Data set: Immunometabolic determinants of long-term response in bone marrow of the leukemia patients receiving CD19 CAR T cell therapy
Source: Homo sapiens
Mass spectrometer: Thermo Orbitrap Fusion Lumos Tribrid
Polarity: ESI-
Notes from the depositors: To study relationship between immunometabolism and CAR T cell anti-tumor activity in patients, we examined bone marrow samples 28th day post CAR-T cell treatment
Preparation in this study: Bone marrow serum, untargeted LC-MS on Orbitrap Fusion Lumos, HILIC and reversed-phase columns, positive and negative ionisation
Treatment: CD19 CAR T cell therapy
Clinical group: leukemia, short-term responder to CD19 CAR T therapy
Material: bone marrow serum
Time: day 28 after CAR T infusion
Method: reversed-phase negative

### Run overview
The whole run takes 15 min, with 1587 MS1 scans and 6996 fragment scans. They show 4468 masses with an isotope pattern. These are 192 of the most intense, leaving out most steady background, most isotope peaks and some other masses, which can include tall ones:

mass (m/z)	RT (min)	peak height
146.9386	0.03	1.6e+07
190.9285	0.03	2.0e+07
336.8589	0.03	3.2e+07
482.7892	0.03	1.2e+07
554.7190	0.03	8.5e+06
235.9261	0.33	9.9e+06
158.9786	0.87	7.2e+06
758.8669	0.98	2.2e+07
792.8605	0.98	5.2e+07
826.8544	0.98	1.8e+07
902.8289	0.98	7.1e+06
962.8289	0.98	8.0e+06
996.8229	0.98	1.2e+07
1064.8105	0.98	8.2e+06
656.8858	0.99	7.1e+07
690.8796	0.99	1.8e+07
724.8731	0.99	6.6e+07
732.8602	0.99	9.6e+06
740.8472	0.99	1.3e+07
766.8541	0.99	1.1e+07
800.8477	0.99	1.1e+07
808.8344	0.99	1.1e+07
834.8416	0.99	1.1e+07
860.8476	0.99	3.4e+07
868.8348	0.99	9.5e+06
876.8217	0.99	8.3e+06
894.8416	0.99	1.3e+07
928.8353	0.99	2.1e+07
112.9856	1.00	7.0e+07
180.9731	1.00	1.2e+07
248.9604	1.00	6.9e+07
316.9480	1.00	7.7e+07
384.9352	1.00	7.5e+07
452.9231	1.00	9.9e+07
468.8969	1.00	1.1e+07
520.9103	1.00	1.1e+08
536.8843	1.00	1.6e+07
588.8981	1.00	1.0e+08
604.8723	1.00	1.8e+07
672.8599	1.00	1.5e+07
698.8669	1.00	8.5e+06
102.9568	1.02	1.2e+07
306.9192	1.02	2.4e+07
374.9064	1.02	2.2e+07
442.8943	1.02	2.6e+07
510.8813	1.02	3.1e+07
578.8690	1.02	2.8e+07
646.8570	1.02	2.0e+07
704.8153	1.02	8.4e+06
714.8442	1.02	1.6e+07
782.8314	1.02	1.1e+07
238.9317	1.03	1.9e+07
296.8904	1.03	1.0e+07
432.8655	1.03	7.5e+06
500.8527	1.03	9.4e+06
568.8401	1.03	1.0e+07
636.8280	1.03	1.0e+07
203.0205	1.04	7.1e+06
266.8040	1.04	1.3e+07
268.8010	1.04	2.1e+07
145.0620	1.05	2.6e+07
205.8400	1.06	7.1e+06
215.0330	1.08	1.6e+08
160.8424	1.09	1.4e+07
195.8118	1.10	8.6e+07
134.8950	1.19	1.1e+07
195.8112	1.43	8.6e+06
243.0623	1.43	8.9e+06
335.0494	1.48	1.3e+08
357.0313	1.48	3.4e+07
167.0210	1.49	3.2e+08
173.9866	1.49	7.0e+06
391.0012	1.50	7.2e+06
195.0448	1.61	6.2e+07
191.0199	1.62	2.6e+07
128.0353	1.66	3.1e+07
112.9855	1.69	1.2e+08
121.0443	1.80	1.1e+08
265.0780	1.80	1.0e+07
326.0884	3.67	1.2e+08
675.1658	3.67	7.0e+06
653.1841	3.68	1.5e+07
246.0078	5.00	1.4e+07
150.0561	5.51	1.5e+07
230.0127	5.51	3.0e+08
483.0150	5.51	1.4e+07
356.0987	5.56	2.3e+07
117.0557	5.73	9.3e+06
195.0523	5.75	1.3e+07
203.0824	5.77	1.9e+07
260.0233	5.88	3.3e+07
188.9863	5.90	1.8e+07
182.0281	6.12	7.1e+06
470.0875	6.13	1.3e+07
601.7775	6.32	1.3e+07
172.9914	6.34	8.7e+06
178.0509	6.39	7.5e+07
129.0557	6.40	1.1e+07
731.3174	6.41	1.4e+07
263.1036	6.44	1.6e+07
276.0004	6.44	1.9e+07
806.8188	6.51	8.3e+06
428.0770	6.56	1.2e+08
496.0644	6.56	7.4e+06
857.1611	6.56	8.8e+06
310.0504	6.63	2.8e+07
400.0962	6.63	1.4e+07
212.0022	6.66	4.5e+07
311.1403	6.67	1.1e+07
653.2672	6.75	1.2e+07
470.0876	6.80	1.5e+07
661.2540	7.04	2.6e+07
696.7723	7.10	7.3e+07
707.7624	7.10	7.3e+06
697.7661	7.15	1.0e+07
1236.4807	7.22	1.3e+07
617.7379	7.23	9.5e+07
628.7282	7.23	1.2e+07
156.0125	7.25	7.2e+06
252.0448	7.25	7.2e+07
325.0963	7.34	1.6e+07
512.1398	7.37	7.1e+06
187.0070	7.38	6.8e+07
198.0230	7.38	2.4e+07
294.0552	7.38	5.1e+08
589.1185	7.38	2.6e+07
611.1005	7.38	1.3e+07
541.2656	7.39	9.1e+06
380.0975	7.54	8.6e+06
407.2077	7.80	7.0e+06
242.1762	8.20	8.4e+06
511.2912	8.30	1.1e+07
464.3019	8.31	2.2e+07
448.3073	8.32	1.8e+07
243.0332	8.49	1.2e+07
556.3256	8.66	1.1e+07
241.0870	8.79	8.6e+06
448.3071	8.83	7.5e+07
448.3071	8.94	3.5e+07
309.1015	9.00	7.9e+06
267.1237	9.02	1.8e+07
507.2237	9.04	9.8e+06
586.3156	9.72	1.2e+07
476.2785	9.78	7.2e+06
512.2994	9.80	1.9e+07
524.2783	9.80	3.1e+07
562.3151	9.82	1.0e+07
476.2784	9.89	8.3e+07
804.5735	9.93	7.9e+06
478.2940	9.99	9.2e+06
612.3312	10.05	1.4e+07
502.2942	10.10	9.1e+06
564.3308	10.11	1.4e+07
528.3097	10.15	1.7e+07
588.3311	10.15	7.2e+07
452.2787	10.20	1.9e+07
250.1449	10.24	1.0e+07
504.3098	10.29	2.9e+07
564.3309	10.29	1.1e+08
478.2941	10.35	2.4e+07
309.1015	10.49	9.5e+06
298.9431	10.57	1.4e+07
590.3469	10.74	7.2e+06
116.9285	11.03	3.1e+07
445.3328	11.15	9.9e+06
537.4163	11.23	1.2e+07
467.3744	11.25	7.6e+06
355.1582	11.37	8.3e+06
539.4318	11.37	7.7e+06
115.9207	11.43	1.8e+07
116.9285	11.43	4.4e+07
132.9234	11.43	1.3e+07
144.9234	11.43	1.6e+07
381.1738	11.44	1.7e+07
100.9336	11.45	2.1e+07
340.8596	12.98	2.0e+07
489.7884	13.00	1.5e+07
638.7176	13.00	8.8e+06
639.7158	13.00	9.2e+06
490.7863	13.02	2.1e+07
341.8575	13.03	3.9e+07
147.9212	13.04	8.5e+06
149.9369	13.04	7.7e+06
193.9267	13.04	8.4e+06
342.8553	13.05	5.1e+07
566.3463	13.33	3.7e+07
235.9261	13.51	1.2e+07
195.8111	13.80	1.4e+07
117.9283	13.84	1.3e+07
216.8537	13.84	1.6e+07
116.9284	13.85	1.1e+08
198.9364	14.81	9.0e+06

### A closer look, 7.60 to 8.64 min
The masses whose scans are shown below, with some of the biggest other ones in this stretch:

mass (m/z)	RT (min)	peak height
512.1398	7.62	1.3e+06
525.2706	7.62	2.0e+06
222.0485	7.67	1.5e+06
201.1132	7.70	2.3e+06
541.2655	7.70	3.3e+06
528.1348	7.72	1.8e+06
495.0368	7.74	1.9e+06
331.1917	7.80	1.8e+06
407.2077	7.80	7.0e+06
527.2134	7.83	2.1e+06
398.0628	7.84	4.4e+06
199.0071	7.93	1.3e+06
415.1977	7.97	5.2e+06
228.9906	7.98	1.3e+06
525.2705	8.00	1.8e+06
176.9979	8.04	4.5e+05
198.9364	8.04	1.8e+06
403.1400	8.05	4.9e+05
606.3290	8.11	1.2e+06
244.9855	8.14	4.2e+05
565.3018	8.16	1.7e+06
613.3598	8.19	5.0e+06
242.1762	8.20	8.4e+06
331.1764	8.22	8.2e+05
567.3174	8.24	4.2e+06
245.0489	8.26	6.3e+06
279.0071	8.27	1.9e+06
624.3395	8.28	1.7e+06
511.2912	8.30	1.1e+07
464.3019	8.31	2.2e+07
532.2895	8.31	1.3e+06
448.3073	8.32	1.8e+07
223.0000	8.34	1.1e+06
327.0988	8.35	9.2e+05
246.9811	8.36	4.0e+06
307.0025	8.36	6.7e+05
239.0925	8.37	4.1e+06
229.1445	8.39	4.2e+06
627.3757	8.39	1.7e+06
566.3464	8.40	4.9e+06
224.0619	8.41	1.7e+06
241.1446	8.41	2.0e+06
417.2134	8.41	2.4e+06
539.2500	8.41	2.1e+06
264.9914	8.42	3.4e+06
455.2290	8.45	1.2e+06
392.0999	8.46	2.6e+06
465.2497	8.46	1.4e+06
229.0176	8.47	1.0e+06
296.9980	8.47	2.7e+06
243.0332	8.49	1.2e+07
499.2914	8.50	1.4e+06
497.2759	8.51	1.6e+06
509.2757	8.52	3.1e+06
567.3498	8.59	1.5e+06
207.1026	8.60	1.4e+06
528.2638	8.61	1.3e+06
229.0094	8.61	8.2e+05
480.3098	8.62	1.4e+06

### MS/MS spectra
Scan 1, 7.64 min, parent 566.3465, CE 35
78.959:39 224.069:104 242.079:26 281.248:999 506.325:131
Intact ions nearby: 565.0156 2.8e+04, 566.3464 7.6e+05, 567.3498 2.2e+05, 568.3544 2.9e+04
[M+HCOO]- of LPC 18:1, C26H52NO7P (rule-based lipid annotation). Double-bond position and branching are not determined.
Fragment ions: 224.069 C7H15NO5P- | 281.248 C18H33O2-

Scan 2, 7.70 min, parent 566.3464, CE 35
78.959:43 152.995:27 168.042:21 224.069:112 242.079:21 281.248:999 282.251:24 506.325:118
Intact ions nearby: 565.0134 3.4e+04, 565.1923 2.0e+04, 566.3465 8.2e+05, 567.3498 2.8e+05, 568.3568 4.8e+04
Level 3: LPC 18:1 | C26H52NO7P | [M+HCOO]-.
Fragment ions: 78.959 O3P- | 224.069 C7H15NO5P- | 281.248 C18H33O2-

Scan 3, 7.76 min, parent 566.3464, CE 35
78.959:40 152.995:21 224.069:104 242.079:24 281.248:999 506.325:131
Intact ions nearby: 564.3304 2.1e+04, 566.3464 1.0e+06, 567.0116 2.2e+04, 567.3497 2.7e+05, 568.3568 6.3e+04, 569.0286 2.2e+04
Fragments are those of a lysophosphatidylcholine. Mass fits LPC 18:1, C26H52NO7P, as [M+HCOO]-.
Fragment ions: 224.069 C7H15NO5P- | 281.248 C18H33O2-

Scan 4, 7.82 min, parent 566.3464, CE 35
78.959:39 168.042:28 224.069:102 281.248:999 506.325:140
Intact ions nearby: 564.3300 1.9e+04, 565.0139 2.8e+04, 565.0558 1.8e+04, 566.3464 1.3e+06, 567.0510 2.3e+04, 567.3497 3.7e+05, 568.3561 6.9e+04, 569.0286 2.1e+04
Fragments are those of a lysophosphatidylcholine. Mass fits LPC 18:1, C26H52NO7P, as [M+HCOO]-.
Fragment ions: 224.069 C7H15NO5P- | 281.248 C18H33O2-

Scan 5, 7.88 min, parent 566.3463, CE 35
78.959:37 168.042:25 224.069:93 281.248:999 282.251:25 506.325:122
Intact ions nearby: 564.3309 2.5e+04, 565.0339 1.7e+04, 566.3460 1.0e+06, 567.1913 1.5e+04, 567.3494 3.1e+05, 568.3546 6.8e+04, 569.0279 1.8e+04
[M+HCOO]- of LPC 18:1, C26H52NO7P (rule-based lipid annotation).
Fragment ions: 224.069 C7H15NO5P- | 281.248 C18H33O2-

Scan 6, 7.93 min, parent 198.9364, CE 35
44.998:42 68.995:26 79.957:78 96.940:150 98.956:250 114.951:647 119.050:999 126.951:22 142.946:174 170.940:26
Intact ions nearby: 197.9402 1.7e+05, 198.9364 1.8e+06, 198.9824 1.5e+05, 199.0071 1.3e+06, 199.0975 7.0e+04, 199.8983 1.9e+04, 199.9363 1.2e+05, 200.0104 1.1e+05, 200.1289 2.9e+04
Likely inorganic or metal-containing ion.

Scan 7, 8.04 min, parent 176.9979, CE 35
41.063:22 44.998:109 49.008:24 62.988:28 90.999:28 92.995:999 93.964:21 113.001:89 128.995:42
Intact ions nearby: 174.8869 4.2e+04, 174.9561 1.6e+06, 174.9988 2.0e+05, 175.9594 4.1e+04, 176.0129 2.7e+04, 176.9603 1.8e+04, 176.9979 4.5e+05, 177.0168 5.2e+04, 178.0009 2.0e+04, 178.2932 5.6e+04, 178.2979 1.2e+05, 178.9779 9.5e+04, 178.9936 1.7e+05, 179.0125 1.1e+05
Composition C4H2F5O2-; not identified further.
Fragment ions: 44.998 CHO2- | 92.995 C3F3- | 113.001 C3HF4- | 128.995 C3HF4O-

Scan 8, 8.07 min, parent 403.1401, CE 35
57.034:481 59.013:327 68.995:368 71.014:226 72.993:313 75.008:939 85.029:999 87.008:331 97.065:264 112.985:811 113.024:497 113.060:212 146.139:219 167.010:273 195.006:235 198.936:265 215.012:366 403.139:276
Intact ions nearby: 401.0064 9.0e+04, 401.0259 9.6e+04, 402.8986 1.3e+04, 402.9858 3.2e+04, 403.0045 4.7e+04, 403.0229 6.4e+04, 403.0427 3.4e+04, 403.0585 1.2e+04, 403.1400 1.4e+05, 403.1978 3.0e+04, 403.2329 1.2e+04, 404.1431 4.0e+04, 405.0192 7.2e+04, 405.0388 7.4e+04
Not annotated. The spectrum may be mixed.

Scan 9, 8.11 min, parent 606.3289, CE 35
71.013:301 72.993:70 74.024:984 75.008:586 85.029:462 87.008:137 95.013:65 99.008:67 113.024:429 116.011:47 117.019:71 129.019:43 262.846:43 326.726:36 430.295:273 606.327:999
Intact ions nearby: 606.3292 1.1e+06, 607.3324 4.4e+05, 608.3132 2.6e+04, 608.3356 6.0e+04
Likely formula C32H49NO10 ([M-H]-, ion C32H48NO10-). Class: Steroids and steroid derivatives.
Fragment ions: 71.013 C3H3O2- | 72.993 C2HO3- | 74.024 C2H4NO2- | 75.008 C2H3O3- | 85.029 C4H5O2- | 87.008 C3H3O3- | 95.013 C5H3O2- | 99.008 C4H3O3- | 113.024 C5H5O3- | 117.019 C4H5O4- | 129.019 C5H5O4- | 606.327 C32H48NO10- (precursor)
Candidates for C32H49NO10 [M-H]-, with the chance of each: CC(CCC(=O)NCC(=O)O)C1CCC2C3CC=C4CC(OC5OC(C(=O)O)C(O)C(O)C5O)CCC4(C)C3CCC12C (in silico) (0.17) | other (0.83)

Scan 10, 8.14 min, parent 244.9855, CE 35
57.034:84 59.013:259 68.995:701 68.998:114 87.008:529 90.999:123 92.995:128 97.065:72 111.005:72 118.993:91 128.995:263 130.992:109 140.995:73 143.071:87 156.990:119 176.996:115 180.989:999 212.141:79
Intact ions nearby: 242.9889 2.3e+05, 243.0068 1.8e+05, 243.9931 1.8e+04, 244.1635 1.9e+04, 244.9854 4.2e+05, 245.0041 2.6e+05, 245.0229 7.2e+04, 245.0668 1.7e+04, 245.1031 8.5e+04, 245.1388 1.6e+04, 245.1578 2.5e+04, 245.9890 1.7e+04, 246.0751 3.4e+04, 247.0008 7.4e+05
Composition C5H3F5NaO4-; not identified further. Another ion of the same compound would help confirm this.
Fragment ions: 59.013 C2H3O2- | 68.998 C3HO2- | 87.008 C3H3O3- | 90.999 C3HF2O- | 118.993 C4HF2O2- | 128.995 C3H3FNaO3- | 130.992 C3H2F2NaO2- | 156.990 C4HF4O2- | 180.989 C4H2F4NaO2-

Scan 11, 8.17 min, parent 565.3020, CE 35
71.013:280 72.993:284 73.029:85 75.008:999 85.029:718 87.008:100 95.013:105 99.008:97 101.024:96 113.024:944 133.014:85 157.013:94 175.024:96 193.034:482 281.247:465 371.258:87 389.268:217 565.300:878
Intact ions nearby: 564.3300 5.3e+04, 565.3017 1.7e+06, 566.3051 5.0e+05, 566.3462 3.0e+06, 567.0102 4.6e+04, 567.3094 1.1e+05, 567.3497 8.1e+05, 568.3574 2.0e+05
Likely formula C30H46O10 ([M-H]-, ion C30H45O10-). Class: Steroids and steroid derivatives.
Fragment ions: 71.013 C3H3O2- | 72.993 C2HO3- | 73.029 C3H5O2- | 75.008 C2H3O3- | 85.029 C4H5O2- | 87.008 C3H3O3- | 95.013 C5H3O2- | 99.008 C4H3O3- | 101.024 C4H5O3- | 113.024 C5H5O3- | 133.014 C4H5O5- | 157.013 C6H5O5- | 175.024 C6H7O6- | 193.034 C6H9O7- | 281.247 C18H33O2- | 371.258 C24H35O3- | 389.268 C24H37O4- | 565.300 C30H45O10- (precursor)

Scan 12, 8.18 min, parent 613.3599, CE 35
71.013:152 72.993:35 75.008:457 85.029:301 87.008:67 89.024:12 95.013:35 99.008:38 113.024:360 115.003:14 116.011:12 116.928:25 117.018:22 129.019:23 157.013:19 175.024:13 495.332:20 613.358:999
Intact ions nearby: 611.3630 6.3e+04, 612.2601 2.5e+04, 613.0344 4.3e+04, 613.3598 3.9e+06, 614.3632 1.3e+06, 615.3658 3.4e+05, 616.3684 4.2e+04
Best ion formula, uncertain: C32H53O11-.
Fragment ions: 71.013 C3H3O2- | 72.993 C2HO3- | 75.008 C2H3O3- | 85.029 C4H5O2- | 87.008 C3H3O3- | 95.013 C5H3O2- | 99.008 C4H3O3- | 113.024 C5H5O3- | 117.018 C4H5O4- | 129.019 C5H5O4- | 157.013 C6H5O5- | 613.358 C32H53O11- (precursor)

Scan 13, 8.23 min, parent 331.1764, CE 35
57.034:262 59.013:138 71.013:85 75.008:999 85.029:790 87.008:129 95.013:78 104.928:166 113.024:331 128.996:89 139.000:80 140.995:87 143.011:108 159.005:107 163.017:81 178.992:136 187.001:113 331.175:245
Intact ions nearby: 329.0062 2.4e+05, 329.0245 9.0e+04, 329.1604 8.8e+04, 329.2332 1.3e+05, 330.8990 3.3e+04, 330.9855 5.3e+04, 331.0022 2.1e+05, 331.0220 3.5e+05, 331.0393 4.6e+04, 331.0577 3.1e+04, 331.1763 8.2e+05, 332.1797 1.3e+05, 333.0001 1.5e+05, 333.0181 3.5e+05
Likely formula C16H28O7 ([M-H]-, ion C16H27O7-).
Fragment ions: 57.034 C3H5O- | 59.013 C2H3O2- | 71.013 C3H3O2- | 75.008 C2H3O3- | 85.029 C4H5O2- | 87.008 C3H3O3- | 95.013 C5H3O2- | 113.024 C5H5O3- | 331.175 C16H27O7- (precursor)
Candidates for C16H28O7 [M-H]-, with the chance of each: CC1CCC(C(C)C)C(OC2OC(C(=O)O)C(O)C(O)C2O)C1 (0.10) | other (0.90)

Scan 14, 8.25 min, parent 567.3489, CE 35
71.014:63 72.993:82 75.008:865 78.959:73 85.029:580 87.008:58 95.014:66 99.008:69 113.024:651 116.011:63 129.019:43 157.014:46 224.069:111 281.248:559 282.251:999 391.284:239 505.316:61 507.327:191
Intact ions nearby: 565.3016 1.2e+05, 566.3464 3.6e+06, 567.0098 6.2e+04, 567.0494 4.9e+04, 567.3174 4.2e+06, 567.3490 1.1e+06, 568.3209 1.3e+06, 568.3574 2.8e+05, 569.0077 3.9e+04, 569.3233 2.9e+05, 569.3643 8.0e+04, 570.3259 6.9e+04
Composition C27H53NO9P-; not identified further. The selected precursor is its M+1 isotope peak. The spectrum may be mixed.

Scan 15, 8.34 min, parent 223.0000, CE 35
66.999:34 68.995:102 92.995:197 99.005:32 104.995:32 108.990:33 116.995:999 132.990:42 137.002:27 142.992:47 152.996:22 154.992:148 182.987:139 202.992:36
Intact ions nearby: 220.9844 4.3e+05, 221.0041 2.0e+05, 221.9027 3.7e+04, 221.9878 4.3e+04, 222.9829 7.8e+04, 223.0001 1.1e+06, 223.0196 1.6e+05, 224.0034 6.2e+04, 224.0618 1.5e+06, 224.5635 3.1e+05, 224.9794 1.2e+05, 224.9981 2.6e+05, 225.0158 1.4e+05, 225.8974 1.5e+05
Composition C6H2F7O-; not identified further.
Fragment ions: 68.995 CF3- | 92.995 C3F3- | 116.995 C5F3- | 142.992 C4F5-

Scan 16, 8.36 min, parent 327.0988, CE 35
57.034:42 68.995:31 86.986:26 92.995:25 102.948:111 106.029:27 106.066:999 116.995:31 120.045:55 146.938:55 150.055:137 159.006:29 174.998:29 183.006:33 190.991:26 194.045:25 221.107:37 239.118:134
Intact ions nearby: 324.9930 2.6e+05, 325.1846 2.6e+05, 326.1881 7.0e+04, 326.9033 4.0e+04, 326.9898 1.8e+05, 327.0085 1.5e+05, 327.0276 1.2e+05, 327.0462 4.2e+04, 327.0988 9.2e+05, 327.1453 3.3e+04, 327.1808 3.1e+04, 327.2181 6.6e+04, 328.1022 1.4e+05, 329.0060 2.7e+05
Likely formula C17H16N2O5 ([M-H]-, ion C17H15N2O5-).
Fragment ions: 57.034 C3H5O- | 106.066 C7H8N- | 120.045 C7H6NO- | 150.055 C8H8NO2- | 239.118 C15H15N2O-

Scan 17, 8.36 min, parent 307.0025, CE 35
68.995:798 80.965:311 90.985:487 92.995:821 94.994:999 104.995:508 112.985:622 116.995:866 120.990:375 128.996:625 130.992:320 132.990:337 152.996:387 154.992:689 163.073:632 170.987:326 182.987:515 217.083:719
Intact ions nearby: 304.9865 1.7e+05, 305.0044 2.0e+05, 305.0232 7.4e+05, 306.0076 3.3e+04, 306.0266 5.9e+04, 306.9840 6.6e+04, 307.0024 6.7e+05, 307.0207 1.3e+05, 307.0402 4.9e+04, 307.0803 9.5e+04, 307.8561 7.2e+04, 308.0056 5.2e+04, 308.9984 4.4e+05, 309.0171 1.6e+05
Unassigned.

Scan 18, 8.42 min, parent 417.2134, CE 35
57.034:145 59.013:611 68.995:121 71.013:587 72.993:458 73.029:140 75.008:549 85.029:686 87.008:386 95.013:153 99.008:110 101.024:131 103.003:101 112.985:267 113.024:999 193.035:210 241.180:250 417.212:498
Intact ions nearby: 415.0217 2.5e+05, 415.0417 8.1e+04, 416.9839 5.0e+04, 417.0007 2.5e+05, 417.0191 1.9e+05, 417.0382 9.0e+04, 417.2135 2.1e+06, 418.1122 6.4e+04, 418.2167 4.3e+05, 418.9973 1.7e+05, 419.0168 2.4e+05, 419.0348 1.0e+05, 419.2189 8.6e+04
Likely formula C20H34O9 ([M-H]-, ion C20H33O9-).
Fragment ions: 57.034 C3H5O- | 59.013 C2H3O2- | 71.013 C3H3O2- | 72.993 C2HO3- | 73.029 C3H5O2- | 75.008 C2H3O3- | 85.029 C4H5O2- | 87.008 C3H3O3- | 95.013 C5H3O2- | 99.008 C4H3O3- | 101.024 C4H5O3- | 103.003 C3H3O4- | 113.024 C5H5O3- | 193.035 C6H9O7- | 241.180 C14H25O3- | 417.212 C20H33O9- (precursor)

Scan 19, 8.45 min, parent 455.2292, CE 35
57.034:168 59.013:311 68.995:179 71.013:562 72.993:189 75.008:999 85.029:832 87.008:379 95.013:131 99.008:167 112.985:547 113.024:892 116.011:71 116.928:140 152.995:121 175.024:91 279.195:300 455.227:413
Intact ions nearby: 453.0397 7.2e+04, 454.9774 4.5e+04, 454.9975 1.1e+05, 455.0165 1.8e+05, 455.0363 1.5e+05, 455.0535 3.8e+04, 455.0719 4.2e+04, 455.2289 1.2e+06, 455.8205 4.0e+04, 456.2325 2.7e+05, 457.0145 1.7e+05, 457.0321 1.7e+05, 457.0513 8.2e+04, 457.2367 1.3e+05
Likely formula C23H36O9 ([M-H]-, ion C23H35O9-).
Fragment ions: 57.034 C3H5O- | 59.013 C2H3O2- | 71.013 C3H3O2- | 72.993 C2HO3- | 75.008 C2H3O3- | 85.029 C4H5O2- | 87.008 C3H3O3- | 95.013 C5H3O2- | 99.008 C4H3O3- | 113.024 C5H5O3- | 175.024 C6H7O6- | 279.195 C17H27O3- | 455.227 C23H35O9- (precursor)

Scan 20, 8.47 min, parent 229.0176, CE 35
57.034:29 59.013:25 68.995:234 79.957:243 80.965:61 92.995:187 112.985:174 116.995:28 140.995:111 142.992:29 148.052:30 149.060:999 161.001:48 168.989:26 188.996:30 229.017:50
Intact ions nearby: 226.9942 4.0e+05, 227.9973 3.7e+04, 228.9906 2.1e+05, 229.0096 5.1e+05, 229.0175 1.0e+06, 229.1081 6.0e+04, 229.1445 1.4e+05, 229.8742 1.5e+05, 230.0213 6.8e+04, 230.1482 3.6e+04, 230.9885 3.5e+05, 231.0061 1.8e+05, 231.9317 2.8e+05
Likely formula C9H10O5S ([M-H]-, ion C9H9O5S-).
Fragment ions: 80.965 HO3S- | 149.060 C9H9O2- | 229.017 C9H9O5S- (precursor)
Candidates for C9H10O5S [M-H]-, with the chance of each: [2-hydroxy-5-(prop-2-en-1-yl)phenyl]oxidanesulfonic acid, C=CCc1ccc(O)c(OS(=O)(=O)O)c1 (0.06) | 4-vinylguaiacol sulfate, C=Cc1ccc(OS(=O)(=O)O)c(OC)c1 (0.06) | other (0.88)

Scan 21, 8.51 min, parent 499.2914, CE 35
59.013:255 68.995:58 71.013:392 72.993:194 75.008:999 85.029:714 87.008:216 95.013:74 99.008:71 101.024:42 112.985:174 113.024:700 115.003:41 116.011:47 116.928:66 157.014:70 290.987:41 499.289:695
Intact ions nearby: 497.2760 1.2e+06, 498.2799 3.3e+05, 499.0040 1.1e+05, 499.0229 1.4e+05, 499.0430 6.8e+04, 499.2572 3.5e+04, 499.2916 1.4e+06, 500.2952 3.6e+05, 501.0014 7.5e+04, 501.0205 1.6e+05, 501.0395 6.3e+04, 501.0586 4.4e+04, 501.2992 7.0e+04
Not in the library, but it fragments like a known compound (CC(=O)OC(COC1OC(CO)C(O)C(O)C1O)C1(C)C=C2CCC3C(C)(C)C(O)CCC3(C)C2CC1) offset by -26.0157 = -C2H2. So [M-H]- of C26H44O9. The formula is firmer than the structure.
Fragment ions: 59.013 C2H3O2- | 71.013 C3H3O2- | 72.993 C2HO3- | 75.008 C2H3O3- | 85.029 C4H5O2- | 87.008 C3H3O3- | 95.013 C5H3O2- | 99.008 C4H3O3- | 101.024 C4H5O3- | 113.024 C5H5O3- | 499.289 C26H43O9- (precursor)

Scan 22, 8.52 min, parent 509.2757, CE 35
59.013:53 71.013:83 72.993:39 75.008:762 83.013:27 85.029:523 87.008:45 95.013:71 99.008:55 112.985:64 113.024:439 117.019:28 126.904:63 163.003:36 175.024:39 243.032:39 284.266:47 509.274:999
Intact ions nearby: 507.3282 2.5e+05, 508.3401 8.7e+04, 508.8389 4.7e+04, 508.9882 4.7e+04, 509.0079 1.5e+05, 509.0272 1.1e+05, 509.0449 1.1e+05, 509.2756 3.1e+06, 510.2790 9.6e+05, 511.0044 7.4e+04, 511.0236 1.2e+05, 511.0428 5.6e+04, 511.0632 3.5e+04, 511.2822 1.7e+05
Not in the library, but it fragments like Androsterone glucuronide (CC12CCC3C(CCC4CC(OC5OC(C(=O)O)C(O)C(O)C5O)CCC43C)C1CCC2=O) offset by +44.0262 = +C2H4O. So [M-H]- of C27H42O9. The formula is firmer than the structure.
Fragment ions: 59.013 C2H3O2- | 71.013 C3H3O2- | 72.993 C2HO3- | 75.008 C2H3O3- | 83.013 C4H3O2- | 85.029 C4H5O2- | 87.008 C3H3O3- | 95.013 C5H3O2- | 99.008 C4H3O3- | 113.024 C5H5O3- | 117.019 C4H5O4- | 175.024 C6H7O6- | 509.274 C27H41O9- (precursor)

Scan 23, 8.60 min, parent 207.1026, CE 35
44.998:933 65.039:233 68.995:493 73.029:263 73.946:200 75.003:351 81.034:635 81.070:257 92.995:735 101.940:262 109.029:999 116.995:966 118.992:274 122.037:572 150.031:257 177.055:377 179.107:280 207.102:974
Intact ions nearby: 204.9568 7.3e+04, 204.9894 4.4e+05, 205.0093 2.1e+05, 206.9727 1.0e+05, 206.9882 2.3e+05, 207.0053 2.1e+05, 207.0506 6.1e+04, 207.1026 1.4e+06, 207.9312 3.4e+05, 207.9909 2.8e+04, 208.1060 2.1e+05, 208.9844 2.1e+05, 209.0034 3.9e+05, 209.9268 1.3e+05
Likely formula C12H16O3 ([M-H]-, ion C12H15O3-).
Fragment ions: 44.998 CHO2- | 65.039 C5H5- | 73.029 C3H5O2- | 81.034 C5H5O- | 81.070 C6H9- | 109.029 C6H5O2- | 122.037 C7H6O2-• | 150.031 C8H6O3-• | 177.055 C10H9O3- | 179.107 C11H15O2- | 207.102 C12H15O3- (precursor)
Candidates for C12H16O3 [M-H]-, with the chance of each: 3-hydroxy-2-methyl-5-pentylcyclohexa-2,5-diene-1,4-dione, CCCCCC1=CC(=O)C(C)=C(O)C1=O (0.08) | CCC(C)CC(=O)c1cc(O)ccc1O (in silico) (0.05) | 1-(2,5-dihydroxyphenyl)-2,3-dimethylbutan-1-one, CC(C)C(C)C(=O)c1cc(O)ccc1O (0.04) | other (0.83)

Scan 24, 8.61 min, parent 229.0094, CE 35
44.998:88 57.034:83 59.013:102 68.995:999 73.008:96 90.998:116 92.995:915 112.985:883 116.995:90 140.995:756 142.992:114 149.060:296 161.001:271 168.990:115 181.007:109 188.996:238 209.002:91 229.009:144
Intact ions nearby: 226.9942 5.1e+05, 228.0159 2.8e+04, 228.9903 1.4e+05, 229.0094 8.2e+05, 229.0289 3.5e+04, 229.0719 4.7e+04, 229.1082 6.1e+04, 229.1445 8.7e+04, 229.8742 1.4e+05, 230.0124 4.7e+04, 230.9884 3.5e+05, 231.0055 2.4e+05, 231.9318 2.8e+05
Composition C8H3F6O-; not identified further.
Fragment ions: 68.995 CF3- | 92.995 C3F3- | 116.995 C5F3- | 142.992 C4F5- | 161.001 C7HF4- | 181.007 C7H2F5- | 209.002 C8H2F5O- | 229.009 C8H3F6O- (precursor)

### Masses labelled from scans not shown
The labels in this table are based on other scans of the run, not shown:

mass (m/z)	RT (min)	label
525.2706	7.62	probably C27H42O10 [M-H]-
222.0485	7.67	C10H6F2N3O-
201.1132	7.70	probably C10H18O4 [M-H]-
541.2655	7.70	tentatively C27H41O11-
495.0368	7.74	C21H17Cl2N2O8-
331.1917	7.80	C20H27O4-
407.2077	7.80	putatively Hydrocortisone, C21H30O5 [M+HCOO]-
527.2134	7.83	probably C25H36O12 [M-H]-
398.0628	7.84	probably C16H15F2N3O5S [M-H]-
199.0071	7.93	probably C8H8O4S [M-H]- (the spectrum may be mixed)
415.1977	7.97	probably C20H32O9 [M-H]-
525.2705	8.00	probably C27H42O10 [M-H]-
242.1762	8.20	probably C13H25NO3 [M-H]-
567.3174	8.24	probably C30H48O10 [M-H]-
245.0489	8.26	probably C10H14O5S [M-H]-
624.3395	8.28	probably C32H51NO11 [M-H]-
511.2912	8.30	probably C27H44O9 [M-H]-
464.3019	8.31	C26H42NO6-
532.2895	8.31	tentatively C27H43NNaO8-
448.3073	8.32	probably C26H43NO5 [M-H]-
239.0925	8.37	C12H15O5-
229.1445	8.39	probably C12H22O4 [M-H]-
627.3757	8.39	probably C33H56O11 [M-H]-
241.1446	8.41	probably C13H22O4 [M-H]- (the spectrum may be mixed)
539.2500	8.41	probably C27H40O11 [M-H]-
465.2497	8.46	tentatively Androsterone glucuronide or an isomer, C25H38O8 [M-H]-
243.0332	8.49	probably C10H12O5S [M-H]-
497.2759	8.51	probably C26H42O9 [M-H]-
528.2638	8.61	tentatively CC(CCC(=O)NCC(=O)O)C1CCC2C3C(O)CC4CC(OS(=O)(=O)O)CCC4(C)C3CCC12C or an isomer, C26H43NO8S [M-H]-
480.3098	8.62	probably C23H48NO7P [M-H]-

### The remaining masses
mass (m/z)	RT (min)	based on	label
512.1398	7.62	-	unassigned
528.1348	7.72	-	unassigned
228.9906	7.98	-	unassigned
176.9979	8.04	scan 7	C4H2F5O2-
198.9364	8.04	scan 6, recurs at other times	probably an inorganic or metal-containing ion (perhaps background, or a peak's tail)
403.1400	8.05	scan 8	unassigned
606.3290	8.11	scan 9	probably C32H49NO10 [M-H]-
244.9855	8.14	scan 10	probably C5H3F5NaO4-
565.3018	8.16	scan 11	probably C30H46O10 [M-H]-
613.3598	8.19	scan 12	tentatively C32H53O11-
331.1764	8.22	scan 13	probably C16H28O7 [M-H]-
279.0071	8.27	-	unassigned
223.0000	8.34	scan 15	C6H2F7O-
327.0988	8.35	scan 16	probably C17H16N2O5 [M-H]-
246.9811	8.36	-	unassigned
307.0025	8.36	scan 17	unassigned
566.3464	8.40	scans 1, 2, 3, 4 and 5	LPC 18:1, C26H52NO7P [M+HCOO]-
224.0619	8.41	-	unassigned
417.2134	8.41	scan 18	probably C20H34O9 [M-H]-
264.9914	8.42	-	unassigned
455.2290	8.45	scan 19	probably C23H36O9 [M-H]-
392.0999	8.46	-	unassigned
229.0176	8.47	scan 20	probably C9H10O5S [M-H]-
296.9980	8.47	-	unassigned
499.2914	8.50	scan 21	probably C26H44O9 [M-H]-
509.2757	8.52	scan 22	probably C27H42O9 [M-H]-
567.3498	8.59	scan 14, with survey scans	probably an isotope peak of 566.3464
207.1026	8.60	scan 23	probably C12H16O3 [M-H]-
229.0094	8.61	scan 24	C8H3F6O-